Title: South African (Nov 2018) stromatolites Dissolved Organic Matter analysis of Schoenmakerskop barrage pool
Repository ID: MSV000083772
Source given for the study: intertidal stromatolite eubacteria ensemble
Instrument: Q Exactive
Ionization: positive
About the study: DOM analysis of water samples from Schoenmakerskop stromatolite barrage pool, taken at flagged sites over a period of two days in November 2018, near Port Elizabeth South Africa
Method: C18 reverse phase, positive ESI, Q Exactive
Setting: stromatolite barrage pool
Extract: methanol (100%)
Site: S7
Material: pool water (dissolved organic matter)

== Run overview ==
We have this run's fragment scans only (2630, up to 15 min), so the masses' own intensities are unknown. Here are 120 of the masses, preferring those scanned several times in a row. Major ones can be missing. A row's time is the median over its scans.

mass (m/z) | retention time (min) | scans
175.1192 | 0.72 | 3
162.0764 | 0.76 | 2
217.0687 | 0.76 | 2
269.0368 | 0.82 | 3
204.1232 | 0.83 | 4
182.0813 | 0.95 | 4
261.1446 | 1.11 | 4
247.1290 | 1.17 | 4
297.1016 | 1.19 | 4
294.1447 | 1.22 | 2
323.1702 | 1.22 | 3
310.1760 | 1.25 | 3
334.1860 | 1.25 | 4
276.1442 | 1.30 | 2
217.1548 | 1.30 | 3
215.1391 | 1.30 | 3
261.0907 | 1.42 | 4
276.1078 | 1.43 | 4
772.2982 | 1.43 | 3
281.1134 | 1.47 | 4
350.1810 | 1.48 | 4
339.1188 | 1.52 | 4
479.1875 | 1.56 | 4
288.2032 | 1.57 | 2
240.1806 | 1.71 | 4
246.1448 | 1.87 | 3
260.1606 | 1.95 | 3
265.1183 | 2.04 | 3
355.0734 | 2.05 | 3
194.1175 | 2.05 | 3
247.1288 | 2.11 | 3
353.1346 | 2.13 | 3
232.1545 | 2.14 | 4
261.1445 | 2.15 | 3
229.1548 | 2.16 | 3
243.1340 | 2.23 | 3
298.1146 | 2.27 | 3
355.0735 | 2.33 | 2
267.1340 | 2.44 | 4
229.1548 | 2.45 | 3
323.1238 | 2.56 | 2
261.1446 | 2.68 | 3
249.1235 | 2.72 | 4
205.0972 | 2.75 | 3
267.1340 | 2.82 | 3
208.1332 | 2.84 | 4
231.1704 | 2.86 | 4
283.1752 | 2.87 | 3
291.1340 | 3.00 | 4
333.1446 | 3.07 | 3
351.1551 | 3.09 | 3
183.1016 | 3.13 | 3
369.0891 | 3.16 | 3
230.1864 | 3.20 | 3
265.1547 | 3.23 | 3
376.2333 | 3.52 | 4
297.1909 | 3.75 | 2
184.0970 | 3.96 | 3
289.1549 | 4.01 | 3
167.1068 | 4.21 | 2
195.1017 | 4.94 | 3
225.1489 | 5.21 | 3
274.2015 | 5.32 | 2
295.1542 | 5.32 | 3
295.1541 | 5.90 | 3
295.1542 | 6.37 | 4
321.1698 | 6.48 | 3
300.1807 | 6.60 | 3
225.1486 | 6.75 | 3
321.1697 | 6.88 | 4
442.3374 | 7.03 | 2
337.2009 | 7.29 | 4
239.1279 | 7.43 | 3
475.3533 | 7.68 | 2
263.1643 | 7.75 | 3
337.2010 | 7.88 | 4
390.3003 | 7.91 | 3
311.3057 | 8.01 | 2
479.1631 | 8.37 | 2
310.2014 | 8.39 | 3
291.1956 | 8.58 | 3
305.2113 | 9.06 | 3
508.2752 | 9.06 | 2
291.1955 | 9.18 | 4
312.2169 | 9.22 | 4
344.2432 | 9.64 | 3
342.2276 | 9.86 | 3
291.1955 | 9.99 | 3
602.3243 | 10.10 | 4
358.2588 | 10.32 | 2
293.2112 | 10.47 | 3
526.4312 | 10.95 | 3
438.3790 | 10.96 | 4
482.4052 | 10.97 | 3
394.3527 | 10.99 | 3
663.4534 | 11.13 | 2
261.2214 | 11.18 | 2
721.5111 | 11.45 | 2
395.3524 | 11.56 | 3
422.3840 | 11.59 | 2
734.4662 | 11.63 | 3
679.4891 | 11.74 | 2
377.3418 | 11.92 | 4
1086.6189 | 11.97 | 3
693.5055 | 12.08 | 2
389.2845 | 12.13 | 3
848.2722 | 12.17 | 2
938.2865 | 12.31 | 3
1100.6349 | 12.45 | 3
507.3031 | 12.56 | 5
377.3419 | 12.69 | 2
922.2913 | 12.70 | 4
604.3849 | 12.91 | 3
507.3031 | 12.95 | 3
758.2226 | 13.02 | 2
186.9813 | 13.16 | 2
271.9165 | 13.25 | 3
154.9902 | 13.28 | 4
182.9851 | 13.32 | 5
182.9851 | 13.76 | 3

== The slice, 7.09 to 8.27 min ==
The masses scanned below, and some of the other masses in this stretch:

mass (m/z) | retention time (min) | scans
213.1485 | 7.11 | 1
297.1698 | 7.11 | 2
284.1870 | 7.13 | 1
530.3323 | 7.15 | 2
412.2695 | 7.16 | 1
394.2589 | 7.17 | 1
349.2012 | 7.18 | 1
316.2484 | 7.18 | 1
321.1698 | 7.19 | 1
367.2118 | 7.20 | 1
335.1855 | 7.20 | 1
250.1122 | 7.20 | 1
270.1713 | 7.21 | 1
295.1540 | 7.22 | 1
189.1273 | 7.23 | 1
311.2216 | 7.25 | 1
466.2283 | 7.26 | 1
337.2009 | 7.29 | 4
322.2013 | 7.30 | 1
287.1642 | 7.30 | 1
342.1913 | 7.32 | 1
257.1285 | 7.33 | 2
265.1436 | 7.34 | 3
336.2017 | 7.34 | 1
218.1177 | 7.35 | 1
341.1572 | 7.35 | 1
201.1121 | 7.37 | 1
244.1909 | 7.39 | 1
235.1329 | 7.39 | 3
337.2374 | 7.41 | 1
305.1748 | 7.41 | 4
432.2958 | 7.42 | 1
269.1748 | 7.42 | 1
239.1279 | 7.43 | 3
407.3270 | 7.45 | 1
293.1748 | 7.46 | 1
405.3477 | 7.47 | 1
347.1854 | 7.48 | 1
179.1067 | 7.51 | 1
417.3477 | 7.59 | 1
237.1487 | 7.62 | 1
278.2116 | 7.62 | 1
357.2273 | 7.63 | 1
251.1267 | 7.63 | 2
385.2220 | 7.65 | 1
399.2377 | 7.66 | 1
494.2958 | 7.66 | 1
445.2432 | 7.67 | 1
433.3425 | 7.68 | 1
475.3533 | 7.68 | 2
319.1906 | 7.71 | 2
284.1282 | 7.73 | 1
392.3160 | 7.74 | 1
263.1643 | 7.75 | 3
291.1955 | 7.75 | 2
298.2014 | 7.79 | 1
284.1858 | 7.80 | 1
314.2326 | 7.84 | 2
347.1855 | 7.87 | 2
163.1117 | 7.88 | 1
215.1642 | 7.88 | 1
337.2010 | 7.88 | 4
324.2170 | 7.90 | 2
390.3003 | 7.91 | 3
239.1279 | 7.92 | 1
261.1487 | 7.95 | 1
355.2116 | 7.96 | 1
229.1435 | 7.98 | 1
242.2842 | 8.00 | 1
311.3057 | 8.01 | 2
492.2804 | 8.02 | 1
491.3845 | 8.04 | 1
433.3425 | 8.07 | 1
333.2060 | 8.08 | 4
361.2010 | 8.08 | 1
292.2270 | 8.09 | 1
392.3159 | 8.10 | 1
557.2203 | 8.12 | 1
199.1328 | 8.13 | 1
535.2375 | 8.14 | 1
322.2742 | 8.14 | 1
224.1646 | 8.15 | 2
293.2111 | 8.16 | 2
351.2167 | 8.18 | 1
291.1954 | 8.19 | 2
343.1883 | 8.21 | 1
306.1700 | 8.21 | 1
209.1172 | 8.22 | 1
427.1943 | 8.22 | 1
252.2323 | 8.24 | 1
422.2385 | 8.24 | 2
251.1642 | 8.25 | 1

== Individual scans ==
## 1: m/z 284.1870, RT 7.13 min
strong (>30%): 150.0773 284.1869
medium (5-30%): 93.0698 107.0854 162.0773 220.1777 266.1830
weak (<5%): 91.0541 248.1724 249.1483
Likely formula C16H21N5 ([M+H]+, ion C16H22N5+).
Peak assignments: 93.0698 = C7H9+ loss of C9H13N5; 107.0854 = C8H11+ loss of C8H11N5; 150.0773 = C6H8N5+ loss of C10H14; 162.0773 = C7H8N5+ loss of C9H14; 284.1869 = C16H22N5+ precursor

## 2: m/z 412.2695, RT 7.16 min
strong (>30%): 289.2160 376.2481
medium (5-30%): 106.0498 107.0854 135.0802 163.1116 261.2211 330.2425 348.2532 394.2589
Likely formula C22H37NO6 ([M+H]+, ion C22H38NO6+).
Peak assignments: 106.0498 = C3H8NO3+; 107.0854 = C8H11+; 135.0802 = C9H11O+; 163.1116 = C11H15O+; 261.2211 = C18H29O+ loss of C4H9NO5; 289.2160 = C19H29O2+ loss of C3H9NO4; 330.2425 = C21H32NO2+; 348.2532 = C21H34NO3+ loss of CH2O2 + H2O; 376.2481 = C22H34NO4+ loss of 2 H2O; 394.2589 = C22H36NO5+ loss of H2O

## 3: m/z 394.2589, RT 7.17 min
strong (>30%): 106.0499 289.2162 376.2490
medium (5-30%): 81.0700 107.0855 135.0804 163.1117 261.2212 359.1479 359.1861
Elutes with scan 2, and the two masses fit one molecule, C22H37NO6, as [M+H]+ there and [M+H-H2O]+ here. So this ion is probably C22H36NO5+.
Peak assignments: 81.0700 = C6H9+; 106.0499 = C3H8NO3+; 107.0855 = C8H11+; 135.0804 = C9H11O+; 163.1117 = C11H15O+; 261.2212 = C18H29O+ loss of C4H7NO4; 289.2162 = C19H29O2+ loss of C3H7NO3; 376.2490 = C22H34NO4+ loss of H2O

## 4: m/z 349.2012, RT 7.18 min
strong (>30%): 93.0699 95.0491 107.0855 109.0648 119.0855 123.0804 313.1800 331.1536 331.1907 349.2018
Likely formula C20H28O5 ([M+H]+, ion C20H29O5+).
Peak assignments: 93.0699 = C7H9+; 95.0491 = C6H7O+; 107.0855 = C8H11+; 109.0648 = C7H9O+; 119.0855 = C9H11+; 313.1800 = C20H25O3+ loss of 2 H2O; 331.1907 = C20H27O4+ loss of H2O; 349.2018 = C20H29O5+ precursor

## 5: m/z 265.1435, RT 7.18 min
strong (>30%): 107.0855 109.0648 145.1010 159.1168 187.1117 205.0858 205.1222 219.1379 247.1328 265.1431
Composition C15H21O4+; not identified further. A better scan would help confirm this.
Peak assignments: 107.0855 = C8H11+ loss of C7H10O4; 109.0648 = C7H9O+ loss of C8H12O3; 159.1168 = C12H15+ loss of C3H6O4; 187.1117 = C13H15O+ loss of C2H6O3; 205.0858 = C12H13O3+ loss of C3H8O; 205.1222 = C13H17O2+ loss of C2H4O2; 219.1379 = C14H19O2+ loss of CH2O2; 247.1328 = C15H19O3+ loss of H2O; 265.1431 = C15H21O4+ precursor

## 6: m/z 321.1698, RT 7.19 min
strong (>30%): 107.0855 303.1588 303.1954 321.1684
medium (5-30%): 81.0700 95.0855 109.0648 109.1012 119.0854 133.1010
Best ion formula, uncertain: C18H25O5+.
Peak assignments: 81.0700 = C6H9+; 95.0855 = C7H11+; 107.0855 = C8H11+; 109.0648 = C7H9O+; 109.1012 = C8H13+; 119.0854 = C9H11+; 303.1588 = C18H23O4+ loss of H2O; 321.1684 = C18H25O5+ precursor

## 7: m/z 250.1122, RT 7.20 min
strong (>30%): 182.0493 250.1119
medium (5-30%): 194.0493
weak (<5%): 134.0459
[M+H]+ of C11H15N5S; best candidate, uncertain: N-(3-methylbut-2-enyl)-2-methylsulfanyl-7H-purin-6-amine, CSc1nc(NCC=C(C)C)c2[nH]cnc2n1.
Peak assignments: 134.0459 = C5H4N5+ loss of C6H12S; 182.0493 = C6H8N5S+ loss of C5H8; 194.0493 = C7H8N5S+ loss of C4H8; 250.1119 = C11H16N5S+ precursor
Chance of each structure for C11H15N5S [M+H]+: N-(3-methylbut-2-enyl)-2-methylsulfanyl-7H-purin-6-amine, CSc1nc(NCC=C(C)C)c2[nH]cnc2n1 (0.61); not listed (0.39)

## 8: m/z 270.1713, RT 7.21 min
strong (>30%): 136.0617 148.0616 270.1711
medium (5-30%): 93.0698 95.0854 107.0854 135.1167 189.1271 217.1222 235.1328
Likely formula C15H19N5 ([M+H]+, ion C15H20N5+).
Peak assignments: 93.0698 = C7H9+ loss of C8H11N5; 95.0854 = C7H11+ loss of C8H9N5; 107.0854 = C8H11+ loss of C7H9N5; 135.1167 = C10H15+ loss of C5H5N5; 136.0617 = C5H6N5+ loss of C10H14; 148.0616 = C6H6N5+ loss of C9H14; 270.1711 = C15H20N5+ precursor

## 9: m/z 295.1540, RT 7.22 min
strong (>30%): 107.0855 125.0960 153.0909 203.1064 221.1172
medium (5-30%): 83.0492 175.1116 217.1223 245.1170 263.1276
Composition C16H23O5+; not identified further.
Peak assignments: 83.0492 = C5H7O+; 107.0855 = C8H11+ loss of C8H12O5; 125.0960 = C8H13O+ loss of C8H10O4; 153.0909 = C9H13O2+ loss of C7H10O3; 175.1116 = C12H15O+ loss of C4H8O4; 203.1064 = C13H15O2+ loss of C3H8O3; 217.1223 = C14H17O2+ loss of C2H6O3; 221.1172 = C13H17O3+ loss of C3H6O2; 245.1170 = C15H17O3+; 263.1276 = C15H19O4+ loss of CH4O

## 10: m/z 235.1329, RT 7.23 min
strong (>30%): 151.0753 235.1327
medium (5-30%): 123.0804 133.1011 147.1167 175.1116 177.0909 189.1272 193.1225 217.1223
Composition C14H19O3+; not identified further.
Peak assignments: 147.1167 = C11H15+ loss of C3H4O3; 151.0753 = C9H11O2+ loss of C5H8O; 175.1116 = C12H15O+ loss of C2H4O2; 177.0909 = C11H13O2+ loss of C3H6O; 189.1272 = C13H17O+ loss of CH2O2; 193.1225 = C12H17O2+ loss of C2H2O; 217.1223 = C14H17O2+ loss of H2O; 235.1327 = C14H19O3+ precursor

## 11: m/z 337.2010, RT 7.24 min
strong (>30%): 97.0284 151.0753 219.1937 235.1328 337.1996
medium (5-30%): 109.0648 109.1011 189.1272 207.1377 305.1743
Composition C19H29O5+; not identified further.
Peak assignments: 97.0284 = C5H5O2+; 109.0648 = C7H9O+; 109.1011 = C8H13+; 151.0753 = C9H11O2+ loss of C10H18O3; 189.1272 = C13H17O+ loss of C6H12O4; 207.1377 = C13H19O2+ loss of C6H10O3; 235.1328 = C14H19O3+ loss of C5H10O2; 305.1743 = C18H25O4+ loss of CH4O; 337.1996 = C19H29O5+ precursor

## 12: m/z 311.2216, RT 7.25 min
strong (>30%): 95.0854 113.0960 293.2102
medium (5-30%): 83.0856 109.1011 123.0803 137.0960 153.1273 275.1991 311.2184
Composition C18H31O4+; not identified further.
Peak assignments: 83.0856 = C6H11+; 95.0854 = C7H11+; 109.1011 = C8H13+; 113.0960 = C7H13O+ loss of C11H18O3; 137.0960 = C9H13O+ loss of C9H18O3; 153.1273 = C10H17O+ loss of C8H14O3; 293.2102 = C18H29O3+ loss of H2O; 311.2184 = C18H31O4+ precursor

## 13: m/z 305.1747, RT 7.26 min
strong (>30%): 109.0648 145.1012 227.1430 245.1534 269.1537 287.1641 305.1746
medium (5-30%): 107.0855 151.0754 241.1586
Composition C18H25O4+; not identified further.
Peak assignments: 107.0855 = C8H11+ loss of C10H14O4; 109.0648 = C7H9O+ loss of C11H16O3; 151.0754 = C9H11O2+ loss of C9H14O2; 227.1430 = C16H19O+ loss of C2H6O3; 241.1586 = C17H21O+ loss of CH2O2 + H2O; 245.1534 = C16H21O2+ loss of C2H4O2; 269.1537 = C18H21O2+ loss of 2 H2O; 287.1641 = C18H23O3+ loss of H2O; 305.1746 = C18H25O4+ precursor

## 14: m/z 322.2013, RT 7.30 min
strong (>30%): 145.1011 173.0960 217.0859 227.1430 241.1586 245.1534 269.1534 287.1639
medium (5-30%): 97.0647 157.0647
Likely formula C18H24O4 ([M+NH4]+, ion C18H28NO4+).
Peak assignments: 97.0647 = C6H9O+; 157.0647 = C11H9O+; 173.0960 = C12H13O+ loss of C6H15NO3; 227.1430 = C16H19O+; 241.1586 = C17H21O+; 245.1534 = C16H21O2+ loss of C2H7NO2; 269.1534 = C18H21O2+ loss of 2 H2O + NH3; 287.1639 = C18H23O3+ loss of H2O + NH3

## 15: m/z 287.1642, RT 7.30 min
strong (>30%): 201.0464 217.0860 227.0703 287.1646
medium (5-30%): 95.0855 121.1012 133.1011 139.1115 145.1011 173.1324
Appears at about the same time as scan 14, and together they fit one molecule, C18H24O4, as [M+NH4]+ there and [M+H-H2O]+ here. So this ion is probably C18H23O3+.
Peak assignments: 95.0855 = C7H11+ loss of C11H12O3; 139.1115 = C9H15O+ loss of C9H8O2; 173.1324 = C13H17+ loss of C5H6O3; 217.0860 = C13H13O3+ loss of C5H10; 287.1646 = C18H23O3+ precursor

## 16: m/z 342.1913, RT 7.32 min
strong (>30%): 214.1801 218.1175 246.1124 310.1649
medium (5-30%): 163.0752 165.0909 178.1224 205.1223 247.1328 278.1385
Composition C17H28NO6+; not identified further.
Peak assignments: 163.0752 = C10H11O2+ loss of C7H17NO4; 165.0909 = C10H13O2+ loss of C7H15NO4; 178.1224 = C11H16NO+ loss of C6H12O5; 205.1223 = C13H17O2+ loss of C4H11NO4; 214.1801 = C12H24NO2+ loss of C5H4O4; 246.1124 = C14H16NO3+; 247.1328 = C15H19O3+; 278.1385 = C15H20NO4+; 310.1649 = C16H24NO5+ loss of CH4O

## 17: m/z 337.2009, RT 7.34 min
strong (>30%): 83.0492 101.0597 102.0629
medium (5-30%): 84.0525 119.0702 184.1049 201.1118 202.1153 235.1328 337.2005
Composition C19H29O5+; not identified further. A better scan would help confirm this.
Peak assignments: 83.0492 = C5H7O+; 101.0597 = C5H9O2+; 119.0702 = C5H11O3+; 201.1118 = C10H17O4+ loss of C9H12O; 235.1328 = C14H19O3+ loss of C5H10O2; 337.2005 = C19H29O5+ precursor

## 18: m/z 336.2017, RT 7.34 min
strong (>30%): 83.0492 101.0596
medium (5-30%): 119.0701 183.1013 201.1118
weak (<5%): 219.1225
Composition C15H30NO7+; not identified further.
Peak assignments: 83.0492 = C5H7O+; 101.0596 = C5H9O2+; 119.0701 = C5H11O3+; 183.1013 = C10H15O3+; 201.1118 = C10H17O4+ loss of C5H13NO3; 219.1225 = C10H19O5+ loss of C5H11NO2

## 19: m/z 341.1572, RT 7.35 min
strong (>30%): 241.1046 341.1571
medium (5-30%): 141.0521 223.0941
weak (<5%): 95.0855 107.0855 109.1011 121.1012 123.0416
Likely formula C15H26O7 ([M+Na]+, ion C15H26NaO7+).
Peak assignments: 123.0416 = C5H8NaO2+; 141.0521 = C5H10NaO3+; 223.0941 = C10H16NaO4+ loss of C5H10O3; 241.1046 = C10H18NaO5+ loss of C5H8O2; 341.1571 = C15H26NaO7+ precursor

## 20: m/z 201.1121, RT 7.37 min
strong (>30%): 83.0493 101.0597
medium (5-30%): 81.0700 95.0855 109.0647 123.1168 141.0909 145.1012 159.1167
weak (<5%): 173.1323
Composition C10H17O4+; not identified further.
Peak assignments: 81.0700 = C6H9+ loss of C4H8O4; 83.0493 = C5H7O+ loss of C5H10O3; 95.0855 = C7H11+ loss of C3H6O4; 101.0597 = C5H9O2+ loss of C5H8O2; 109.0647 = C7H9O+ loss of C3H8O3; 123.1168 = C9H15+ loss of CH2O4; 141.0909 = C8H13O2+ loss of C2H4O2

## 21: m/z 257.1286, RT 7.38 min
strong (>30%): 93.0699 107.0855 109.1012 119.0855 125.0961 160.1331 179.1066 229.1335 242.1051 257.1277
Best ion formula, uncertain: C15H17N2O2+. A better scan would help confirm this.
Peak assignments: 93.0699 = C7H9+ loss of C8H8N2O2; 107.0855 = C8H11+ loss of C7H6N2O2; 109.1012 = C8H13+ loss of C7H4N2O2; 119.0855 = C9H11+ loss of C6H6N2O2; 125.0961 = C8H13O+ loss of C7H4N2O; 179.1066 = C11H15O2+ loss of C4H2N2; 229.1335 = C14H17N2O+ loss of CO; 242.1051 = C14H14N2O2+•; 257.1277 = C15H17N2O2+ precursor

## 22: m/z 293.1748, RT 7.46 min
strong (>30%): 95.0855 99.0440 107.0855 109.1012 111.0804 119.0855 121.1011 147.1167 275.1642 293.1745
Composition C17H25O4+; not identified further. A better scan would help confirm this.
Peak assignments: 95.0855 = C7H11+ loss of C10H14O4; 99.0440 = C5H7O2+ loss of C12H18O2; 107.0855 = C8H11+ loss of C9H14O4; 109.1012 = C8H13+ loss of C9H12O4; 111.0804 = C7H11O+ loss of C10H14O3; 119.0855 = C9H11+ loss of C8H14O4; 147.1167 = C11H15+ loss of C6H10O4; 275.1642 = C17H23O3+ loss of H2O; 293.1745 = C17H25O4+ precursor

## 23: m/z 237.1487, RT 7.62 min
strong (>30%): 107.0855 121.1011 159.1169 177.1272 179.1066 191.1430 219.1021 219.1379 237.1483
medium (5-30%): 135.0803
Level 3: related to the [M+H-2H2O]+ ion of Dihydroartemisinin, CC1CCC2C(C)C(O)OC3OC4(C)CCC1C32OO4, with -C (-12.0000 Da). 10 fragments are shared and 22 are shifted. That gives C14H21O3+. The scaffold is a hypothesis.
Peak assignments: 107.0855 = C8H11+ loss of C6H10O3; 135.0803 = C9H11O+ loss of C5H10O2; 159.1169 = C12H15+ loss of C2H6O3; 177.1272 = C12H17O+ loss of C2H4O2; 179.1066 = C11H15O2+ loss of C3H6O; 191.1430 = C13H19O+ loss of CH2O2; 219.1379 = C14H19O2+ loss of H2O; 237.1483 = C14H21O3+ precursor

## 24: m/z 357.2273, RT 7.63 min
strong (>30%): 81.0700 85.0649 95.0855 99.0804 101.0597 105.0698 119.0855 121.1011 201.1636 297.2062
Composition C19H33O6+; not identified further.
Peak assignments: 81.0700 = C6H9+; 85.0649 = C5H9O+; 95.0855 = C7H11+; 99.0804 = C6H11O+; 101.0597 = C5H9O2+; 105.0698 = C8H9+; 119.0855 = C9H11+; 297.2062 = C17H29O4+ loss of C2H4O2

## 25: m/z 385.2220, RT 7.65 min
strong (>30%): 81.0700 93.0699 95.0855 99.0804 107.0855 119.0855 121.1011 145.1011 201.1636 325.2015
Composition C20H33O7+; not identified further.
Peak assignments: 81.0700 = C6H9+; 93.0699 = C7H9+; 95.0855 = C7H11+; 99.0804 = C6H11O+; 107.0855 = C8H11+; 119.0855 = C9H11+; 201.1636 = C15H21+ loss of C5H12O7; 325.2015 = C18H29O5+ loss of C2H4O2

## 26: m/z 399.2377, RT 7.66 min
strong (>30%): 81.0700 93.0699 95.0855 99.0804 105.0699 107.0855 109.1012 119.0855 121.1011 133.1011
Composition C21H35O7+; not identified further.
Peak assignments: 81.0700 = C6H9+; 93.0699 = C7H9+; 95.0855 = C7H11+; 99.0804 = C6H11O+; 105.0699 = C8H9+; 107.0855 = C8H11+; 109.1012 = C8H13+; 119.0855 = C9H11+

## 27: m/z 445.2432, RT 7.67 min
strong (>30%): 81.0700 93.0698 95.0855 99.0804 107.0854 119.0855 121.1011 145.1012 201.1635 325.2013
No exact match. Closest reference: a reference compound, CC1=C2CC(O)(C(C)(C)O)C(OC3OC(CO)C(O)C(O)C3O)CC(C)C2CC1=O ([M+H]+ 431.2276), shifted by +14.0157 (+CH2). (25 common, 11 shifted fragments) So [M+H]+ of C22H36O9. The link is tentative.
Peak assignments: 81.0700 = C6H9+; 93.0698 = C7H9+; 95.0855 = C7H11+; 107.0854 = C8H11+; 119.0855 = C9H11+; 201.1635 = C15H21+

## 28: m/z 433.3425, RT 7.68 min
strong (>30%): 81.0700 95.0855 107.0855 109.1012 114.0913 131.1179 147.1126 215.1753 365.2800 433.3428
Composition C26H45N2O3+; not identified further. Another ion of the same compound would help confirm this.
Peak assignments: 81.0700 = C6H9+; 95.0855 = C7H11+; 107.0855 = C8H11+; 109.1012 = C8H13+; 114.0913 = C6H12NO+; 131.1179 = C6H15N2O+; 147.1126 = C6H15N2O2+; 215.1753 = C11H23N2O2+; 365.2800 = C21H37N2O3+ loss of C5H8; 433.3428 = C26H45N2O3+ precursor

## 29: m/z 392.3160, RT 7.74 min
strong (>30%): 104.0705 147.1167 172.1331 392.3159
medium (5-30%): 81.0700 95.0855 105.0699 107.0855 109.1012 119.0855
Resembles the [M+H]+ spectrum of a known compound (CC(NCCCC(=O)O)C1CCC2C3CCC4CC(O)CCC4(C)C3CCC12C, m/z 406.3316); the precursor differs by -CH2. (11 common, 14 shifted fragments) Ion C24H42NO3+, neutral C24H41NO3. The link is tentative.
Peak assignments: 81.0700 = C6H9+; 95.0855 = C7H11+; 104.0705 = C4H10NO2+; 105.0699 = C8H9+; 107.0855 = C8H11+; 109.1012 = C8H13+; 119.0855 = C9H11+; 147.1167 = C11H15+; 392.3159 = C24H42NO3+ precursor

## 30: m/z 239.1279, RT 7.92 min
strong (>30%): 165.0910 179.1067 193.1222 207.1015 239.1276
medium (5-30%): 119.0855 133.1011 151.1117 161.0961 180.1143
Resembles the [M+H]+ spectrum of Methyl jasmonate (CCC=CCC1C(=O)CCC1CC(=O)OC, m/z 225.1485); the precursor differs by +O -H2. (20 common, 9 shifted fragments) So [M+H]+ of C13H18O4. The link is tentative.
Peak assignments: 119.0855 = C9H11+ loss of C4H8O4; 151.1117 = C10H15O+ loss of C3H4O3; 161.0961 = C11H13O+ loss of C2H6O3; 165.0910 = C10H13O2+ loss of C3H6O2; 179.1067 = C11H15O2+ loss of C2H4O2; 193.1222 = C12H17O2+ loss of CH2O2; 207.1015 = C12H15O3+ loss of CH4O; 239.1276 = C13H19O4+ precursor

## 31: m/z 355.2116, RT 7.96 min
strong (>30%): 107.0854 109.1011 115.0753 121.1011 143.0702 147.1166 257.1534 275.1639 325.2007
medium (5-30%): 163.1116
Composition C19H31O6+; not identified further.
Peak assignments: 107.0854 = C8H11+; 109.1011 = C8H13+; 115.0753 = C6H11O2+; 143.0702 = C7H11O3+; 147.1166 = C11H15+; 163.1116 = C11H15O+ loss of C8H16O5; 257.1534 = C17H21O2+; 275.1639 = C17H23O3+; 325.2007 = C18H29O5+ loss of CH2O

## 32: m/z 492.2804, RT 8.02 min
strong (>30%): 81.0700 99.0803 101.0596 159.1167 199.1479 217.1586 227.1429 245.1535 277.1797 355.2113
Likely formula C23H38O10 ([M+NH4]+, ion C23H42NO10+).
Peak assignments: 81.0700 = C6H9+; 99.0803 = C6H11O+; 101.0596 = C5H9O2+; 159.1167 = C12H15+; 199.1479 = C15H19+; 217.1586 = C15H21O+; 227.1429 = C16H19O+; 245.1535 = C16H21O2+; 355.2113 = C19H31O6+ loss of C4H11NO4

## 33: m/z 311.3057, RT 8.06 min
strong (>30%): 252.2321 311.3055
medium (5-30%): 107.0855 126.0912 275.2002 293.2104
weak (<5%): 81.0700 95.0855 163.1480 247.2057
Composition C19H39N2O+; not identified further.
Peak assignments: 95.0855 = C7H11+; 107.0855 = C8H11+; 126.0912 = C7H12NO+ loss of C12H27N; 252.2321 = C16H30NO+ loss of C3H9N; 311.3055 = C19H39N2O+ precursor

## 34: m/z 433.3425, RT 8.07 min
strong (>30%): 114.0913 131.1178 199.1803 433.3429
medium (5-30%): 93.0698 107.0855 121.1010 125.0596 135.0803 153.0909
Composition C26H45N2O3+; not identified further. Another ion of the same compound would help confirm this.
Peak assignments: 93.0698 = C7H9+; 107.0855 = C8H11+; 114.0913 = C6H12NO+; 125.0596 = C7H9O2+; 131.1178 = C6H15N2O+; 135.0803 = C9H11O+; 153.0909 = C9H13O2+; 199.1803 = C11H23N2O+; 433.3429 = C26H45N2O3+ precursor

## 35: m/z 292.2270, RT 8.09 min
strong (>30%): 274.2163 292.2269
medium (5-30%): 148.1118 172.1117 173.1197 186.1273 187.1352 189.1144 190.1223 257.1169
Likely formula C18H29NO2 ([M+H]+, ion C18H30NO2+).
Peak assignments: 148.1118 = C10H14N+ loss of C8H16O2; 173.1197 = C12H15N+•; 190.1223 = C12H16NO+ loss of C6H14O; 274.2163 = C18H28NO+ loss of H2O; 292.2269 = C18H30NO2+ precursor

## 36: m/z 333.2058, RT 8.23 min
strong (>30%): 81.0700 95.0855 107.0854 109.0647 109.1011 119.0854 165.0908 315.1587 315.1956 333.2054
Composition C20H29O4+; not identified further.
Peak assignments: 81.0700 = C6H9+; 95.0855 = C7H11+; 107.0854 = C8H11+; 109.0647 = C7H9O+; 109.1011 = C8H13+; 119.0854 = C9H11+; 165.0908 = C10H13O2+ loss of C10H16O2; 315.1956 = C20H27O3+ loss of H2O; 333.2054 = C20H29O4+ precursor

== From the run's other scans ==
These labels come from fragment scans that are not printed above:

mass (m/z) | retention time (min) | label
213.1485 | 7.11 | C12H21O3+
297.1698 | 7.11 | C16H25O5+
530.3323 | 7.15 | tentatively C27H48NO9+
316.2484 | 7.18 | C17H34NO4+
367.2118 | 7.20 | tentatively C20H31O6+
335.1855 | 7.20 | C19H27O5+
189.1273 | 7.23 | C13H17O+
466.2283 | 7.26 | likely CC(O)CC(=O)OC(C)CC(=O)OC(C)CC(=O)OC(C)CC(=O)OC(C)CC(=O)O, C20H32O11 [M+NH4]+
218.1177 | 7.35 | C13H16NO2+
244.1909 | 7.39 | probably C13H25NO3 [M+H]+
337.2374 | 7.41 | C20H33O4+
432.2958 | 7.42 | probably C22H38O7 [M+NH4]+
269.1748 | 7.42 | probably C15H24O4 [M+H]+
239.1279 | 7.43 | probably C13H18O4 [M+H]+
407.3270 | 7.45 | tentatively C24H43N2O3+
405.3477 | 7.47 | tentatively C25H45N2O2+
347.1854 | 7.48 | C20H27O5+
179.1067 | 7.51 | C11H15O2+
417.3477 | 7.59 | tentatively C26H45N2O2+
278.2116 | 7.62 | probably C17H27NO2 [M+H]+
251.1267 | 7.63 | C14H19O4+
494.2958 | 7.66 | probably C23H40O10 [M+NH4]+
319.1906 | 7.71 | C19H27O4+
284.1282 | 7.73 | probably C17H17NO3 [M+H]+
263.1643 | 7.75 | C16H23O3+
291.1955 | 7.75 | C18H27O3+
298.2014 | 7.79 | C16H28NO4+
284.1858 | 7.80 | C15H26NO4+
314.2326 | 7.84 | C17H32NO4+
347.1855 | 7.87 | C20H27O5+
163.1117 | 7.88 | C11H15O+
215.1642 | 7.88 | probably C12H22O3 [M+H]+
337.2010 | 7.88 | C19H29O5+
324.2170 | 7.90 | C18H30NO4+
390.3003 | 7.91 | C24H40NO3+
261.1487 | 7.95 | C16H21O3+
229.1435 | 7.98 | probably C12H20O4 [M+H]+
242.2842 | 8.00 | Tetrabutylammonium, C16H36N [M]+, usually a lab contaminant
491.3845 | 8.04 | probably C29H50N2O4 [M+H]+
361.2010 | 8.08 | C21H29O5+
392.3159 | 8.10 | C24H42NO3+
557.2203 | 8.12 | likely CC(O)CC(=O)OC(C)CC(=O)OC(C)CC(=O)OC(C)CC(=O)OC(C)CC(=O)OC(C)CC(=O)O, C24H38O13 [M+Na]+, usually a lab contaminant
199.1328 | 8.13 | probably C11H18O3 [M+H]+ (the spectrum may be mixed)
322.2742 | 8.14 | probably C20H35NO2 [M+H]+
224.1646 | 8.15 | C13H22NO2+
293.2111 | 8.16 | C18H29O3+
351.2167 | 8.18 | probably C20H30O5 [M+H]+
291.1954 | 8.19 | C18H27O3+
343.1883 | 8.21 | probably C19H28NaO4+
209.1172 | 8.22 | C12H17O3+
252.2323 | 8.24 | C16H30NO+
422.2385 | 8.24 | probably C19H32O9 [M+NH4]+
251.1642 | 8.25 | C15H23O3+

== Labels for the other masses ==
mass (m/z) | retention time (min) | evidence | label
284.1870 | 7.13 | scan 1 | probably C16H21N5 [M+H]+
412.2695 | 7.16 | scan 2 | probably C22H37NO6 [M+H]+
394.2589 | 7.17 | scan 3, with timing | probably [M+H-H2O]+ of the molecule that gives 412.2695 (C22H37NO6)
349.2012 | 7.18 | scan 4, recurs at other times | probably C20H28O5 [M+H]+ (perhaps background, or a peak's tail)
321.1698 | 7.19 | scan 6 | tentatively C18H25O5+
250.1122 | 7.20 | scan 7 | tentatively N-(3-methylbut-2-enyl)-2-methylsulfanyl-7H-purin-6-amine, C11H15N5S [M+H]+
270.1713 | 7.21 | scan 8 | probably C15H19N5 [M+H]+
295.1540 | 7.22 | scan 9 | C16H23O5+
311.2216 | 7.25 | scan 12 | C18H31O4+
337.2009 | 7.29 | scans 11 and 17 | C19H29O5+
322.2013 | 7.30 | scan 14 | probably C18H24O4 [M+NH4]+
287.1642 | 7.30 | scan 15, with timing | probably [M+H-H2O]+ of the molecule that gives 322.2013 (C18H24O4)
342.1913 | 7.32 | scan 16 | C17H28NO6+
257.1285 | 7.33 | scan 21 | tentatively C15H17N2O2+
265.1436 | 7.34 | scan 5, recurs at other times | probably C15H21O4+ (perhaps background, or a peak's tail)
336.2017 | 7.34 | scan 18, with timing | probably [M+NH4]+ of the molecule that gives 341.1572 (C15H26O7)
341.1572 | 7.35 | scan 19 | probably C15H26O7 [M+Na]+
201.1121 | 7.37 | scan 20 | C10H17O4+
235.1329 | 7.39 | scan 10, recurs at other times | C14H19O3+ (perhaps background, or a peak's tail)
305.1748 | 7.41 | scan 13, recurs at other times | C18H25O4+ (perhaps background, or a peak's tail)
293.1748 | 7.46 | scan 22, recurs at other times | probably C17H25O4+ (perhaps background, or a peak's tail)
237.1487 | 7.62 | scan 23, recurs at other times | C14H21O3+ (perhaps background, or a peak's tail)
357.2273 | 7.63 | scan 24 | C19H33O6+
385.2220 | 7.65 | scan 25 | C20H33O7+
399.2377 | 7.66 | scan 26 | C21H35O7+
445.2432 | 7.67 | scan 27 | probably C22H36O9 [M+H]+
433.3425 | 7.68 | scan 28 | probably C26H45N2O3+
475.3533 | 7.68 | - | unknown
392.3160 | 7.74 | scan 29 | probably C24H41NO3 [M+H]+
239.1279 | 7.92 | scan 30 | probably C13H18O4 [M+H]+
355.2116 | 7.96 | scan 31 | C19H31O6+
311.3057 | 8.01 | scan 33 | C19H39N2O+
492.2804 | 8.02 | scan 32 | probably C23H38O10 [M+NH4]+
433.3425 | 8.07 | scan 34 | probably C26H45N2O3+
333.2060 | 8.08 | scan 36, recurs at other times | C20H29O4+ (perhaps background, or a peak's tail)
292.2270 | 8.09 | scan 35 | probably C18H29NO2 [M+H]+
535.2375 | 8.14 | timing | probably [M+H]+ of the molecule that gives 557.2203 (C24H38O13), usually a lab contaminant
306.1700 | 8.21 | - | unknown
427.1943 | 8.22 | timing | probably [M+Na]+ of the molecule that gives 422.2385 (C19H32O9)

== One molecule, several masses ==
- At 7.16 min, 2 masses probably come from one molecule, C22H37NO6: 412.2695 [M+H]+ and 394.2589 [M+H-H2O]+.
- At 7.30 min, 2 masses probably come from one molecule, C18H24O4: 322.2013 [M+NH4]+ and 287.1642 [M+H-H2O]+.
- At 7.35 min, 2 masses probably come from one molecule, C15H26O7: 341.1572 [M+Na]+ and 336.2017 [M+NH4]+.
- At 8.12 min, 2 masses probably come from one molecule, likely CC(O)CC(=O)OC(C)CC(=O)OC(C)CC(=O)OC(C)CC(=O)OC(C)CC(=O)OC(C)CC(=O)O (C24H38O13), usually a lab contaminant: 557.2203 [M+Na]+ and 535.2375 [M+H]+.
- At 8.24 min, 2 masses probably come from one molecule, C19H32O9: 422.2385 [M+NH4]+ and 427.1943 [M+Na]+.